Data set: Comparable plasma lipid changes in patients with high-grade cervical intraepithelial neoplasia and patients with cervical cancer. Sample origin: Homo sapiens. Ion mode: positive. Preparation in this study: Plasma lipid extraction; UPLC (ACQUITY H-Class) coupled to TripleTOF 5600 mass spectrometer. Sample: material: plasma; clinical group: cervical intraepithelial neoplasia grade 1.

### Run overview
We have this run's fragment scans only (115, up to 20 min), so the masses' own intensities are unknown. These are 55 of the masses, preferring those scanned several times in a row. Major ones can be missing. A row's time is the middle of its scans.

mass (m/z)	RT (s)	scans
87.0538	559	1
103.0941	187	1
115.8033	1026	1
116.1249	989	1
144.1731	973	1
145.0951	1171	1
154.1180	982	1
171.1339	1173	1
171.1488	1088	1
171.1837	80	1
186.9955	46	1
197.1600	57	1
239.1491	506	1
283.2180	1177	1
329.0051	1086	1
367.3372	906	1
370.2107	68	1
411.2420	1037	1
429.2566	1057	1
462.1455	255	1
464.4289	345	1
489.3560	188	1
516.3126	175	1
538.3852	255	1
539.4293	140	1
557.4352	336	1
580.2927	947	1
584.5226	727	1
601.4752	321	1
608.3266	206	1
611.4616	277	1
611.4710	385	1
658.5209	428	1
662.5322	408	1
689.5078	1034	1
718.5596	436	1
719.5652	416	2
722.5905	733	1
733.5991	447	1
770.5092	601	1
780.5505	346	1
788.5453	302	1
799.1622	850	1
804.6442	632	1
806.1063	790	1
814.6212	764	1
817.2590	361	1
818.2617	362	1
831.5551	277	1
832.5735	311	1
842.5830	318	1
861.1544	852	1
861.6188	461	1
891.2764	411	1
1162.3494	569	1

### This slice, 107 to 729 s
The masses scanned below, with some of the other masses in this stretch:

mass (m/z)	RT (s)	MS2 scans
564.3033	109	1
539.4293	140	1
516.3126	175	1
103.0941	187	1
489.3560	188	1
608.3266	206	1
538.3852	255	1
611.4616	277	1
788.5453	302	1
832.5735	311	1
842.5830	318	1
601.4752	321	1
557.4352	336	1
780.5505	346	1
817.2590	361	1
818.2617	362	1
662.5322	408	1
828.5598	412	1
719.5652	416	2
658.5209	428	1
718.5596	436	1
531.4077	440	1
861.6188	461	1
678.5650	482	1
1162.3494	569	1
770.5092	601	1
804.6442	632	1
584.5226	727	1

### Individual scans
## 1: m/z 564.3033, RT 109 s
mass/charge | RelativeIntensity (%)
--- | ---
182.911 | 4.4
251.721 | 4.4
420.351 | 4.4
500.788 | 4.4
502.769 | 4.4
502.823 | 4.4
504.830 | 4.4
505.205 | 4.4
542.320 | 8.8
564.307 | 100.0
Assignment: Best ion formula, uncertain: C28H48NNaO7P+. Another ion of the same compound would help confirm this.

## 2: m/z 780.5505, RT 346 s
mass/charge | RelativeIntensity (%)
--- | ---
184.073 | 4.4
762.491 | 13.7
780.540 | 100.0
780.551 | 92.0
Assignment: Best ion formula, uncertain: C44H79NO8P+.

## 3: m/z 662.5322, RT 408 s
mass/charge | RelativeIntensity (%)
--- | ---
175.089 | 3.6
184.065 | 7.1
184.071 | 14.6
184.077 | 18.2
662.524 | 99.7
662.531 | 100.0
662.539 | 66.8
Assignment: Probably SM 31:1;O2, C36H73N2O6P, as [M+H]+. The selected precursor is its M+1 isotope peak.

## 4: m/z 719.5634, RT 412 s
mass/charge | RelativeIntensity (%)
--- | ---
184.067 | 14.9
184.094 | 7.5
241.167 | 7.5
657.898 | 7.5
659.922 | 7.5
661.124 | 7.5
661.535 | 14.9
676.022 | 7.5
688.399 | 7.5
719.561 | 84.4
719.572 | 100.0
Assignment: Best ion formula, uncertain: C39H80N2O7P+. A better scan would help confirm this.

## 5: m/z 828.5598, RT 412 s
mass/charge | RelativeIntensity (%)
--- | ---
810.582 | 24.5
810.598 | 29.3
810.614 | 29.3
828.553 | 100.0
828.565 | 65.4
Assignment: Best ion formula, uncertain: C48H79NO8P+. A better scan would help confirm this.

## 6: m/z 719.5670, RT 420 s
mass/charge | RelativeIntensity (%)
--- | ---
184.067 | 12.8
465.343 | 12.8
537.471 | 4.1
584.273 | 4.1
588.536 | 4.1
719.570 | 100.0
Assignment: Best ion formula, uncertain: C39H80N2O7P+. A better scan would help confirm this.
Annotated peaks: 719.570: precursor | 588.536: C38H70NO3+ | 465.343: C23H50N2O5P+

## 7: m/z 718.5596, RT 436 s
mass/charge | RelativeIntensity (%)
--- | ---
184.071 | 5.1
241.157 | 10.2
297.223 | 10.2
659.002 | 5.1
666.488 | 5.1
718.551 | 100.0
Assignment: Tentatively the lipid SM 34:2;O3 (C39H77N2O7P, [M+H]+). The selected precursor is its M+1 isotope peak.

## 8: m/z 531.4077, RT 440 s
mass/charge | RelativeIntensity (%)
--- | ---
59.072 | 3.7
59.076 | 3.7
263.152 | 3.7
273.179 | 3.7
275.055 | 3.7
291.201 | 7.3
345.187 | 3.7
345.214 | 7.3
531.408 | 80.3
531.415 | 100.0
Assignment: Best ion formula, uncertain: C30H59O5S+. A better scan would help confirm this.

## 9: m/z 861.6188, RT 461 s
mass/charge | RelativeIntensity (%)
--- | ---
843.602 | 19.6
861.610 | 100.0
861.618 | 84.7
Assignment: Tentatively the lipid Hex2Cer 34:2;O2 (C46H85NO13, [M+H]+). The selected precursor is its M+1 isotope peak.

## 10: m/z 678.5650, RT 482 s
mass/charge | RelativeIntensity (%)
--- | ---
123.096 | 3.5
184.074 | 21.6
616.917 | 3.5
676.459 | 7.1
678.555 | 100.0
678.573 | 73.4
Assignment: Tentatively the lipid SM 32:0;O2 (C37H77N2O6P, [M+H]+). The selected precursor is its M+1 isotope peak.

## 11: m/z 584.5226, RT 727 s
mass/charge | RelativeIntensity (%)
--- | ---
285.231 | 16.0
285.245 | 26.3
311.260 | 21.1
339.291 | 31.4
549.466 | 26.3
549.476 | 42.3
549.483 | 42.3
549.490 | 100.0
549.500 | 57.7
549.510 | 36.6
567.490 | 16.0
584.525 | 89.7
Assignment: Best ion formula, uncertain: C35H70NO5+. A better scan would help confirm this.
Annotated peaks: 584.525: precursor | 549.490: C35H65O4+ (H2O + NH3 lost) | 549.483: C35H65O4+ (H2O + NH3 lost) | 339.291: C21H39O3+ | 311.260: C19H35O3+

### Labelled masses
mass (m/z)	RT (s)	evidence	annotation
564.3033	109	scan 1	tentatively C28H48NNaO7P+
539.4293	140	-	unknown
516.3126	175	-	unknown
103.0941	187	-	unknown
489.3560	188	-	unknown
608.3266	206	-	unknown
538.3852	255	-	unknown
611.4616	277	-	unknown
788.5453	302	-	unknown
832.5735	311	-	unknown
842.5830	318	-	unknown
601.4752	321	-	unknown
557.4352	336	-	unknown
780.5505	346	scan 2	tentatively C44H79NO8P+
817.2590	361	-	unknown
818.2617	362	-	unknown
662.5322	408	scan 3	perhaps an isotope peak of C36H74N2O6P+
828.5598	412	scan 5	tentatively C48H79NO8P+
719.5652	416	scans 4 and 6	tentatively C39H80N2O7P+
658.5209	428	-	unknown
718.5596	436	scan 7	perhaps an isotope peak of C39H78N2O7P+
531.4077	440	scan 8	tentatively C30H59O5S+
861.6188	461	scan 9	perhaps an isotope peak of C46H86NO13+
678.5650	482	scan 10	perhaps an isotope peak of C37H78N2O6P+
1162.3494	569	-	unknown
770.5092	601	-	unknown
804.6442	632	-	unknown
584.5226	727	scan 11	tentatively C35H70NO5+